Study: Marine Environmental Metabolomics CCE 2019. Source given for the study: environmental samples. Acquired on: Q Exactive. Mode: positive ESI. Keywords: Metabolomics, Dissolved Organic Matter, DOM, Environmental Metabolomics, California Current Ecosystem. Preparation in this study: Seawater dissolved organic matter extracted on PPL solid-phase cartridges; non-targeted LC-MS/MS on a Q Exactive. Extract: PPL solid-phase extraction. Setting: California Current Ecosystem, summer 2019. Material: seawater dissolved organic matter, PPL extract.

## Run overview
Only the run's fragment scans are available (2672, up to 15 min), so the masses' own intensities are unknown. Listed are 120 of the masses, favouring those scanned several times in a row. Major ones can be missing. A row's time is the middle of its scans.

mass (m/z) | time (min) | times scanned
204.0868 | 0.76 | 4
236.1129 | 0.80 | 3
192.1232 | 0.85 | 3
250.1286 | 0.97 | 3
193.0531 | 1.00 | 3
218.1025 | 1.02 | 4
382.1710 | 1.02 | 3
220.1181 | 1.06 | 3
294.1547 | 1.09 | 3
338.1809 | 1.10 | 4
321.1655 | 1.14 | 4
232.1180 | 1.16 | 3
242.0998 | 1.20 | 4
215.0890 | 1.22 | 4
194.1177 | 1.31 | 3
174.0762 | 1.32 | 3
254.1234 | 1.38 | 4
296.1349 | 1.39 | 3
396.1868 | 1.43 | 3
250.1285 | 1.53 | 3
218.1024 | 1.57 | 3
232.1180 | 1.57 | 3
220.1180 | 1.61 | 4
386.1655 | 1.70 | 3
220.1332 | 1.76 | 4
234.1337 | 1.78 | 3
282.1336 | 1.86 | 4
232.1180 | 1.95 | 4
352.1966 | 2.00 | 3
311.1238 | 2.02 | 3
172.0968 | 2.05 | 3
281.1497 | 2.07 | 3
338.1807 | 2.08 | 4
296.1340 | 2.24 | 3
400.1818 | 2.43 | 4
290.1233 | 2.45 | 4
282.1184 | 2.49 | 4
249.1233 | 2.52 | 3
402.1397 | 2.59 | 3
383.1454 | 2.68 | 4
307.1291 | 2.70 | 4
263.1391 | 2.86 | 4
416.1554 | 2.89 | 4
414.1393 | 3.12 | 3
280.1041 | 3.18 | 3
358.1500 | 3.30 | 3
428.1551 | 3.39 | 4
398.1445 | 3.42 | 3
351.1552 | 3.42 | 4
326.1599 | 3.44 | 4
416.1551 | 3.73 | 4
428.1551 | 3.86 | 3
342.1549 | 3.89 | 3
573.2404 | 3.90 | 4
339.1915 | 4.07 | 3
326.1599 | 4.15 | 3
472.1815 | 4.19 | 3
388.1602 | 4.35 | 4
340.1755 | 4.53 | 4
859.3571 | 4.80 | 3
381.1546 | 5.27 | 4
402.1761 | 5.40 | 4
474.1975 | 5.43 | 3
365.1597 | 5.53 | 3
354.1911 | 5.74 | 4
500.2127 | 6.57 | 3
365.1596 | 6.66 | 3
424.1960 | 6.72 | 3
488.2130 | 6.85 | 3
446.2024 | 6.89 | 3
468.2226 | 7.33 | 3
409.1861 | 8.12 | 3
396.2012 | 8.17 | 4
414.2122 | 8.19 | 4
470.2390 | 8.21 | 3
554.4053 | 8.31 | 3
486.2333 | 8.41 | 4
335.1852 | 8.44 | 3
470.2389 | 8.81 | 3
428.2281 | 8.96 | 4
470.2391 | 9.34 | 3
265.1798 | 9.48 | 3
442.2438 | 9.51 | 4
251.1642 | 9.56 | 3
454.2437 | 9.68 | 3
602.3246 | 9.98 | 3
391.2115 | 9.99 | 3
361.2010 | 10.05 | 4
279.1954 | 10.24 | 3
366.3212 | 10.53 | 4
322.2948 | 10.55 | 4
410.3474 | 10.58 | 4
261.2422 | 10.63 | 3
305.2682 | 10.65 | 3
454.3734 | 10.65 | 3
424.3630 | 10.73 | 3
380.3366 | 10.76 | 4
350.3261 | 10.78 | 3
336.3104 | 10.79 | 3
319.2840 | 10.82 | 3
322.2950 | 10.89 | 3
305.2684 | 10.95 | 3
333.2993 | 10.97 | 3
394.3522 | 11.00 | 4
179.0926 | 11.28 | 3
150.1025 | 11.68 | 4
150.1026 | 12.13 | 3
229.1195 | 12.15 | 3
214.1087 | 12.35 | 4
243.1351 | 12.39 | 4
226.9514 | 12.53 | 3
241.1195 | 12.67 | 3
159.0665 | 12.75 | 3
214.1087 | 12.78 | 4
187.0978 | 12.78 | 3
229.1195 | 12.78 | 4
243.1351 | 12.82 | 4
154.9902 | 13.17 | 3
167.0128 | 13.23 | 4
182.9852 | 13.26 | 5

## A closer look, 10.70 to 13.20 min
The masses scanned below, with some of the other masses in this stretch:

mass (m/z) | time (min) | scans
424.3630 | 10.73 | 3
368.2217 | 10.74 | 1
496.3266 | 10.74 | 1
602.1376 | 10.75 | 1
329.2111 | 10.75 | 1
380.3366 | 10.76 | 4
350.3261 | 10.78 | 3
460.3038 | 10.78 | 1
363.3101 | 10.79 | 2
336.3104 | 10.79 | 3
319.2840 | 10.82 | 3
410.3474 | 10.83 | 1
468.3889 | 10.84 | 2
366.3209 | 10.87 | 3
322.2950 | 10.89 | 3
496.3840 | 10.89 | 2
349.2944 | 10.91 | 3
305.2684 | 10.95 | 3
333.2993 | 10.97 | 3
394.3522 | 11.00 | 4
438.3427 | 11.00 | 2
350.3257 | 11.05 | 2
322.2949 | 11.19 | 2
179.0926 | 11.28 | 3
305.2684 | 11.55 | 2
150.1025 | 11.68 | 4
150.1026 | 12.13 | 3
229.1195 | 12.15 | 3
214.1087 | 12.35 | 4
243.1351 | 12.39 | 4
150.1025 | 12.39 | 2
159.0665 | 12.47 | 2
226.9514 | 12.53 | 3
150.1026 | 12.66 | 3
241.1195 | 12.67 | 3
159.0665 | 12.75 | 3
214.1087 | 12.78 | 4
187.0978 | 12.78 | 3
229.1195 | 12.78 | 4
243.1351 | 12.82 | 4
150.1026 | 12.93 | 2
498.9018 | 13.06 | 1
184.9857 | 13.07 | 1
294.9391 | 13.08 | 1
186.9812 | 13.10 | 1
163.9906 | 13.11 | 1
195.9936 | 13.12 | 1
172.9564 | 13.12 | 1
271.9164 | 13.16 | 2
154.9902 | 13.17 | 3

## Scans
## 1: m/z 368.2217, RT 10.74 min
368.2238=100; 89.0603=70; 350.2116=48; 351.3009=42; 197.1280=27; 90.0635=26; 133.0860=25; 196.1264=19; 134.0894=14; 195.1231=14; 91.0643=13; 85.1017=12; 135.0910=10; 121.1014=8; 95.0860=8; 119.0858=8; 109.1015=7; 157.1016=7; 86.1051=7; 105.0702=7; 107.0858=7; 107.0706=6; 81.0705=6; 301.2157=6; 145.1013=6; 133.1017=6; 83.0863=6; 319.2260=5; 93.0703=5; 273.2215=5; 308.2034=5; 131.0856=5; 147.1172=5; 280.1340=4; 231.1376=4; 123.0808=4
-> Composition C23H30NO3+; not identified further. A better scan would help confirm this.
Annotated peaks:
368.2238 precursor
350.2116 C23H28NO2+ (H2O lost)
280.1340 C18H18NO2+ (C5H12O lost)
231.1376 C15H19O2+
157.1016 C12H13+
147.1172 C11H15+
145.1013 C11H13+
133.1017 C10H13+
131.0856 C10H11+
123.0808 C8H11O+
121.1014 C9H13+
119.0858 C9H11+
109.1015 C8H13+
107.0858 C8H11+
107.0706 C4H11O3+
105.0702 C8H9+
95.0860 C7H11+
93.0703 C7H9+
85.1017 C6H13+
83.0863 C6H11+
81.0705 C6H9+

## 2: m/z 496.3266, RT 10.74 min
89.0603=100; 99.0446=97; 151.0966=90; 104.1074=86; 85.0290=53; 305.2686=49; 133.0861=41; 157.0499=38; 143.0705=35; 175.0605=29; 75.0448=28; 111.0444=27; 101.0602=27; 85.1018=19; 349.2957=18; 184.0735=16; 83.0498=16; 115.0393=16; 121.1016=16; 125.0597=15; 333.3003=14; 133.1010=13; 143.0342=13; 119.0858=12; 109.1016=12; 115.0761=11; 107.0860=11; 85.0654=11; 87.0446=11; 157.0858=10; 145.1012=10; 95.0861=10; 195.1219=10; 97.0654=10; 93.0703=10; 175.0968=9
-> Best ion formula, uncertain: C27H46NO7+.
Annotated peaks:
349.2957 C19H41O5+
333.3003 C19H41O4+
305.2686 C17H37O4+
175.0968 C8H15O4+
175.0605 C7H11O5+
157.0858 C8H13O3+
157.0499 C7H9O4+
151.0966 C6H15O4+
145.1012 C11H13+
143.0705 C7H11O3+
143.0342 C6H7O4+
133.1010 C10H13+
125.0597 C7H9O2+
121.1016 C9H13+
119.0858 C9H11+
115.0761 C6H11O2+
115.0393 C5H7O3+
111.0444 C6H7O2+
109.1016 C8H13+
107.0860 C8H11+
104.1074 C5H14NO+
101.0602 C5H9O2+
99.0446 C5H7O2+
97.0654 C6H9O+
95.0861 C7H11+
93.0703 C7H9+
87.0446 C4H7O2+
85.1018 C6H13+
85.0654 C5H9O+
85.0290 C4H5O2+
83.0498 C5H7O+
75.0448 C3H7O2+
Possible structures for C27H42O7 [M+NH4]+ (probability):
CC(=O)OC1C2COC(CCCCC(C)C3CC=C(C)C4CCC(C)=CC43)OC(O2)C(O)C1O 9%
CC(=O)OC1C(O)C2COC(CCCCC(C)C3CC=C(C)C4CCC(C)=CC43)OC(O2)C1O 5%
C=CC1CCC2C3CC=C4CC(O)CC(OC5OC(CO)C(O)C(O)C5O)C4(C)C3CCC12C 3%
none of these 83%

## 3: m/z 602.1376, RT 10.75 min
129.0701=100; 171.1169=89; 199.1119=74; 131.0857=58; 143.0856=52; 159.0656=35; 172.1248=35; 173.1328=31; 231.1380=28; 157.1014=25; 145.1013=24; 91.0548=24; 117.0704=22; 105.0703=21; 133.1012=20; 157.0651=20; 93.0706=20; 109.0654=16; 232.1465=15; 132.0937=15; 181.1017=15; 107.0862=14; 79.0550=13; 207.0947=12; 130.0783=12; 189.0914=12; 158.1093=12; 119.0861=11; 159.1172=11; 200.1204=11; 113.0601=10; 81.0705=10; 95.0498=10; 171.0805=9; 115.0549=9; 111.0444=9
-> Low-mass fragments fit 173.1328 C13H17+, 171.1169 C13H15+, 159.1172 C12H15+, 159.0656 C7H11O4+, 157.1014 C12H13+, 145.1013 C11H13+, 143.0856 C11H11+, 133.1012 C10H13+, 131.0857 C10H11+, 129.0701 C10H9+, 119.0861 C9H11+, 117.0704 C9H9+, 115.0549 C9H7+, 113.0601 C6H9O2+, 111.0444 C6H7O2+, 109.0654 C7H9O+, 107.0862 C8H11+, 105.0703 C8H9+, 95.0498 C6H7O+, 93.0706 C7H9+, 91.0548 C7H7+, 81.0705 C6H9+, 79.0550 C6H7+. Commonly read as 91.0548 (benzyl or tropylium), though other structures fit.

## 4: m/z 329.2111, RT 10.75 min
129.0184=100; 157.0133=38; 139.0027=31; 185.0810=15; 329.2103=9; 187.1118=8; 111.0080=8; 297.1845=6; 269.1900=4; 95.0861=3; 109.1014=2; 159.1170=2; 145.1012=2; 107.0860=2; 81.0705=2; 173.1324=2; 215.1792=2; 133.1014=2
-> Composition C21H29O3+; not identified further. A better scan would help confirm this. Some main peaks are unassigned, so the spectrum may be mixed.

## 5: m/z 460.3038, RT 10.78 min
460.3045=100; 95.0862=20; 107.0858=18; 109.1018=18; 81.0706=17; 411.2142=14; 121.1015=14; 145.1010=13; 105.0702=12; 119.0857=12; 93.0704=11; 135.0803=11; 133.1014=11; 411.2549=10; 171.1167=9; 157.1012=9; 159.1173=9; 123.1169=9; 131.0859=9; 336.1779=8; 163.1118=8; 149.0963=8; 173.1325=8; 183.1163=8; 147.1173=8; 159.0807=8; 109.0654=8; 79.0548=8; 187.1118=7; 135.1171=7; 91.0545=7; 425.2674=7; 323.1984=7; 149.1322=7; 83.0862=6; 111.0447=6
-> Best ion formula, uncertain: C25H43NNaO5+. This ion alone may not settle the call.
Annotated peaks:
460.3045 precursor
336.1779 C16H27NNaO5+
187.1118 C13H15O+
183.1163 C14H15+
173.1325 C13H17+
171.1167 C13H15+
163.1118 C11H15O+
159.1173 C12H15+
159.0807 C11H11O+
157.1012 C12H13+
149.1322 C11H17+
149.0963 C10H13O+
147.1173 C11H15+
145.1010 C11H13+
135.1171 C10H15+
135.0803 C9H11O+
133.1014 C10H13+
131.0859 C10H11+
123.1169 C9H15+
121.1015 C9H13+
119.0857 C9H11+
111.0447 C6H7O2+
109.1018 C8H13+
109.0654 C7H9O+
107.0858 C8H11+
105.0702 C8H9+
95.0862 C7H11+
93.0704 C7H9+
91.0545 C7H7+
83.0862 C6H11+
81.0706 C6H9+
79.0548 C6H7+

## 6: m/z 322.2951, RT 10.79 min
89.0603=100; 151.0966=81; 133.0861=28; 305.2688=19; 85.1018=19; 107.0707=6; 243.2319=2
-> [M+NH4]+ of C17H36O4; a weak lead is 2-[2-(2-undecoxyethoxy)ethoxy]ethanol, CCCCCCCCCCCOCCOCCOCCO or something close to it.
Annotated peaks:
305.2688 C17H37O4+ (NH3 lost)
151.0966 C6H15O4+
107.0707 C4H11O3+
85.1018 C6H13+

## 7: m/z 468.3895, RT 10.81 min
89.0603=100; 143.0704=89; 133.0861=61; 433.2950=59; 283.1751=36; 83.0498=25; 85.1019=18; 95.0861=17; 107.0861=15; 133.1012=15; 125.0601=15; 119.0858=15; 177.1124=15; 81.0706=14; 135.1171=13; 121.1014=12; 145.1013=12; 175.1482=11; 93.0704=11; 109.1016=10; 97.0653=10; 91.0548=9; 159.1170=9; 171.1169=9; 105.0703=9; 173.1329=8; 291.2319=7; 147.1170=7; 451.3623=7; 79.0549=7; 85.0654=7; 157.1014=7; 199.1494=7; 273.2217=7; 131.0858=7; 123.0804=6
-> [M+NH4]+ of C24H50O7; a weak lead is Hexaethylene glycol monododecyl ether, CCCCCCCCCCCCOCCOCCOCCOCCOCCOCCO or something close to it.
Annotated peaks:
283.1751 C12H27O7+
199.1494 C15H19+
175.1482 C13H19+
173.1329 C13H17+
171.1169 C13H15+
159.1170 C12H15+
157.1014 C12H13+
147.1170 C11H15+
145.1013 C11H13+
143.0704 C7H11O3+
135.1171 C10H15+
133.1012 C10H13+
131.0858 C10H11+
125.0601 C7H9O2+
123.0804 C8H11O+
121.1014 C9H13+
119.0858 C9H11+
109.1016 C8H13+
107.0861 C8H11+
105.0703 C8H9+
97.0653 C6H9O+
95.0861 C7H11+
93.0704 C7H9+
91.0548 C7H7+
85.1019 C6H13+
85.0654 C5H9O+
83.0498 C5H7O+
81.0706 C6H9+
79.0549 C6H7+
Possible structures for C24H50O7 [M+NH4]+ (probability):
Hexaethylene glycol monododecyl ether, CCCCCCCCCCCCOCCOCCOCCOCCOCCOCCO 22%
none of these 78%

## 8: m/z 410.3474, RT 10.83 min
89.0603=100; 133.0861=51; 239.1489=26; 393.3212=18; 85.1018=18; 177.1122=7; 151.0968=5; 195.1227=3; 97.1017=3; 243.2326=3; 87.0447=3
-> [M+NH4]+ of C21H44O6; a weak lead is 2-[2-[2-[2-(2-undecoxyethoxy)ethoxy]ethoxy]ethoxy]ethanol, CCCCCCCCCCCOCCOCCOCCOCCOCCO or something close to it.
Annotated peaks:
393.3212 C21H45O6+ (NH3 lost)
239.1489 C10H23O6+
151.0968 C6H15O4+
85.1018 C6H13+

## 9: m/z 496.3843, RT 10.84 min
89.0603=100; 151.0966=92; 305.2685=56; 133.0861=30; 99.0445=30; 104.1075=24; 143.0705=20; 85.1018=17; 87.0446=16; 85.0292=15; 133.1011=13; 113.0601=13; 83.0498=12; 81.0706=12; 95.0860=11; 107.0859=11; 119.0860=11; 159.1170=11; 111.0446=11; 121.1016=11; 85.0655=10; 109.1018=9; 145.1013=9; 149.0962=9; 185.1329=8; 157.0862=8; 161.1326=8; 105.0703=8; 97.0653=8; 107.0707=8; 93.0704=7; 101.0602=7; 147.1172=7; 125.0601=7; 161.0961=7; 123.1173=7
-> Best ion formula, uncertain: C25H54NO8+.
Annotated peaks:
305.2685 C17H37O4+
185.1329 C14H17+
161.1326 C12H17+
161.0961 C11H13O+
159.1170 C12H15+
157.0862 C8H13O3+
151.0966 C6H15O4+
149.0962 C10H13O+
147.1172 C11H15+
145.1013 C11H13+
143.0705 C7H11O3+
133.1011 C10H13+
133.0861 C6H13O3+
125.0601 C7H9O2+
123.1173 C9H15+
121.1016 C9H13+
119.0860 C9H11+
113.0601 C6H9O2+
111.0446 C6H7O2+
109.1018 C8H13+
107.0859 C8H11+
107.0707 C4H11O3+
105.0703 C8H9+
101.0602 C5H9O2+
99.0445 C5H7O2+
97.0653 C6H9O+
95.0860 C7H11+
93.0704 C7H9+
89.0603 C4H9O2+
87.0446 C4H7O2+
85.1018 C6H13+
85.0655 C5H9O+
85.0292 C4H5O2+
83.0498 C5H7O+
81.0706 C6H9+

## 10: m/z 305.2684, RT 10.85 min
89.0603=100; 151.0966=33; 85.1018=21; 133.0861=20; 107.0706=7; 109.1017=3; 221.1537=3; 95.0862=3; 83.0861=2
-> Elutes with scan 6, and together they fit one molecule, C17H36O4, as [M+NH4]+ there and [M+H]+ here. Likely 2-[2-(2-undecoxyethoxy)ethoxy]ethanol, CCCCCCCCCCCOCCOCCOCCO or a close isomer (C17H36O4, [M+H]+).
Annotated peaks:
151.0966 C6H15O4+
107.0706 C4H11O3+
85.1018 C6H13+

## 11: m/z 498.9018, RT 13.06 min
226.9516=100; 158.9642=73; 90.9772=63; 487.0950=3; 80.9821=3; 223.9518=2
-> Reads as salt cluster ion.

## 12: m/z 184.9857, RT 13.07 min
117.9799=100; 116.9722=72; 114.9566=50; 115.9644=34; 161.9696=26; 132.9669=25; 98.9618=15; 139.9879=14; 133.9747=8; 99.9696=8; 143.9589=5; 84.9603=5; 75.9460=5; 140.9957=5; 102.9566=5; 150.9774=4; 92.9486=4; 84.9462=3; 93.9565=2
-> Reads as inorganic or metal-containing ion.

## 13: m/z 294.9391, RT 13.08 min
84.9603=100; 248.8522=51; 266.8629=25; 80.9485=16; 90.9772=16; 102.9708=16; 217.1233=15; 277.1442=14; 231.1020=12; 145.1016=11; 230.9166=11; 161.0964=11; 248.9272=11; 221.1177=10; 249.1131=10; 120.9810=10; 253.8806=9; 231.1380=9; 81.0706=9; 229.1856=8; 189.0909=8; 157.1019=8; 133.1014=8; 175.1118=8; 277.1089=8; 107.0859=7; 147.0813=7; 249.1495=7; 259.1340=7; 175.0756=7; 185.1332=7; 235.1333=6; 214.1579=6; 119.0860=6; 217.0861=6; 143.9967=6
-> Reads as salt cluster ion. A better scan would help confirm this.

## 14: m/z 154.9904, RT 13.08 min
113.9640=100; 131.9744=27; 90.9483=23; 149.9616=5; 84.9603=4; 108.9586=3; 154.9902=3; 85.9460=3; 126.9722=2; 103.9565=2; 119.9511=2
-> Reads as inorganic or metal-containing ion.

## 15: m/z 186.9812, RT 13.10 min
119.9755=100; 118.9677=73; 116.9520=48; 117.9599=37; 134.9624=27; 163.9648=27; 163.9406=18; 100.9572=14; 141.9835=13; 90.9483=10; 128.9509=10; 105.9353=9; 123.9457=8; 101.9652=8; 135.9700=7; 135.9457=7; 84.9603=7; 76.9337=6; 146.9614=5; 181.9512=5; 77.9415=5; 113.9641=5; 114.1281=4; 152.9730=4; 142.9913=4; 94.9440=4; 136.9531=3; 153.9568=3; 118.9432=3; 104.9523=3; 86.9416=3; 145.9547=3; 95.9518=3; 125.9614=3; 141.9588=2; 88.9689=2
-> Reads as inorganic or metal-containing ion.

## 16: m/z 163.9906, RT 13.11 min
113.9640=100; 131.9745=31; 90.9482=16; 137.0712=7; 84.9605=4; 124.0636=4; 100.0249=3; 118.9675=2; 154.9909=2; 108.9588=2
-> Likely iron adduct ion: FeC5H6N3+.

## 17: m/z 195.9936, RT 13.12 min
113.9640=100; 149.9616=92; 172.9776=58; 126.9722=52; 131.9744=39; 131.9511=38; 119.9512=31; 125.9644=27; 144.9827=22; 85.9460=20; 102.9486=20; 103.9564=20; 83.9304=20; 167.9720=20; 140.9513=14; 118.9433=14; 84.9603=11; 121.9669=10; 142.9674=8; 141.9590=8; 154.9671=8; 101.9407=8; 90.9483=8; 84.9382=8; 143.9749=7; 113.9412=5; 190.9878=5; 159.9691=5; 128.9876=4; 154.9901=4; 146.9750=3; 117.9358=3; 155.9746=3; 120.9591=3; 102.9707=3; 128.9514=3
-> Reads as inorganic or metal-containing ion.

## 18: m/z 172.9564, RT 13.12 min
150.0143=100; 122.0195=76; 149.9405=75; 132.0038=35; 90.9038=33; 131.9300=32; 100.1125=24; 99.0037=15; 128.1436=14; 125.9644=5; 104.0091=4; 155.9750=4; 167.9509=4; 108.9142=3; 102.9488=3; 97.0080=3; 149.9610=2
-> Likely iron adduct ion: FeC4H6N2Cl+. A better scan would help confirm this.

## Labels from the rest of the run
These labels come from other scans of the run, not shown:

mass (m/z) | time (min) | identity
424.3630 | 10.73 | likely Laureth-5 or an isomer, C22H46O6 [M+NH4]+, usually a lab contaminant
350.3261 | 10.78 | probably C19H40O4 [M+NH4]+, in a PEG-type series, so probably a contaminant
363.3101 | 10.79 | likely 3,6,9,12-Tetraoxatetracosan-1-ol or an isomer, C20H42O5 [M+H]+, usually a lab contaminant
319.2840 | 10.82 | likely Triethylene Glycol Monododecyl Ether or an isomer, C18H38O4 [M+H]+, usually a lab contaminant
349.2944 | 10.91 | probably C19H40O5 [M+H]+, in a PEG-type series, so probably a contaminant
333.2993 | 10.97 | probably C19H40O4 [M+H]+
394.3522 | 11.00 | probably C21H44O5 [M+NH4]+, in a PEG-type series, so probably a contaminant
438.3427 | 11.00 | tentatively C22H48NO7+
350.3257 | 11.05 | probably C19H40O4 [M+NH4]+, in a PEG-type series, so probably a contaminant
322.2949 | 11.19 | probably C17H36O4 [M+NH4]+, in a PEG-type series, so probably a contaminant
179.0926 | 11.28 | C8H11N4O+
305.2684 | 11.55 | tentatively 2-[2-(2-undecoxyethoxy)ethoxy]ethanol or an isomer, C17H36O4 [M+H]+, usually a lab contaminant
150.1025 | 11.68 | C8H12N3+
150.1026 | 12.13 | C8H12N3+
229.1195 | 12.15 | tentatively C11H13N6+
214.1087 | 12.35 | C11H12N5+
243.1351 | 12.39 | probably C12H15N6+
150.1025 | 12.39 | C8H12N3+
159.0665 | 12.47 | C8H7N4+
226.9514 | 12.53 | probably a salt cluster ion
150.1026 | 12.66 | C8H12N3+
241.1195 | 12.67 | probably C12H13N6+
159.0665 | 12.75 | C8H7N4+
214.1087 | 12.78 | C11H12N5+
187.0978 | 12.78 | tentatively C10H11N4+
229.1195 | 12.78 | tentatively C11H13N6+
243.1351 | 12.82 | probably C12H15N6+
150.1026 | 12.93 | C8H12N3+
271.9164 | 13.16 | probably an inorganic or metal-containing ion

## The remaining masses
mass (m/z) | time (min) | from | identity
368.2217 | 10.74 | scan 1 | probably C23H30NO3+
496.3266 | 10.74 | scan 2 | tentatively C27H46NO7+
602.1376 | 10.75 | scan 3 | unlabelled
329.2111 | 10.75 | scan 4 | probably C21H29O3+ (the spectrum may be mixed)
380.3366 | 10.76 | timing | probably [M+NH4]+ of the molecule that gives 363.3101 (likely 3,6,9,12-Tetraoxatetracosan-1-ol or an isomer), usually a lab contaminant
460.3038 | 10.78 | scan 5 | tentatively C25H43NNaO5+
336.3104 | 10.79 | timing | probably [M+NH4]+ of the molecule that gives 319.2840 (likely Triethylene Glycol Monododecyl Ether or an isomer), usually a lab contaminant
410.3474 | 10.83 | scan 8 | tentatively 2-[2-[2-[2-(2-undecoxyethoxy)ethoxy]ethoxy]ethoxy]ethanol or an isomer, C21H44O6 [M+NH4]+, usually a lab contaminant
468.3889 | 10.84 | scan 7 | tentatively Hexaethylene glycol monododecyl ether or an isomer, C24H50O7 [M+NH4]+, usually a lab contaminant
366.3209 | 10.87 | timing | probably [M+NH4]+ of the molecule that gives 349.2944 (C19H40O5), in a PEG-type series, so probably a contaminant
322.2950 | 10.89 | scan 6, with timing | probably [M+NH4]+ of the molecule that gives 305.2684 (likely 2-[2-(2-undecoxyethoxy)ethoxy]ethanol or an isomer), usually a lab contaminant
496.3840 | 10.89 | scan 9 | tentatively C25H54NO8+
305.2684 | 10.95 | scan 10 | likely 2-[2-(2-undecoxyethoxy)ethoxy]ethanol or an isomer, C17H36O4 [M+H]+, usually a lab contaminant
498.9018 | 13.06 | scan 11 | probably a salt cluster ion
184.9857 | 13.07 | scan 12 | probably an inorganic or metal-containing ion
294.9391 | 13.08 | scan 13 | probably a salt cluster ion
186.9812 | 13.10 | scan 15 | probably an inorganic or metal-containing ion
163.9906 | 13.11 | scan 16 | probably an iron adduct ion
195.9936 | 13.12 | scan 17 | probably an inorganic or metal-containing ion
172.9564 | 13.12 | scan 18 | probably an iron adduct ion
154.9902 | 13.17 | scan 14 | probably an inorganic or metal-containing ion

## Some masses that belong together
- At 10.79 min, 2 masses probably come from one molecule, likely 3,6,9,12-Tetraoxatetracosan-1-ol or an isomer (C20H42O5), usually a lab contaminant: 363.3101 [M+H]+ and 380.3366 [M+NH4]+.
- At 10.82 min, 2 masses probably come from one molecule, likely Triethylene Glycol Monododecyl Ether or an isomer (C18H38O4), usually a lab contaminant: 319.2840 [M+H]+ and 336.3104 [M+NH4]+.
- At 10.91 min, 2 masses probably come from one molecule, C19H40O5, in a PEG-type series, so probably a contaminant: 349.2944 [M+H]+ and 366.3209 [M+NH4]+.
- At 10.95 min, 2 masses probably come from one molecule, likely 2-[2-(2-undecoxyethoxy)ethoxy]ethanol or an isomer (C17H36O4), usually a lab contaminant: 305.2684 [M+H]+ and 322.2950 [M+NH4]+.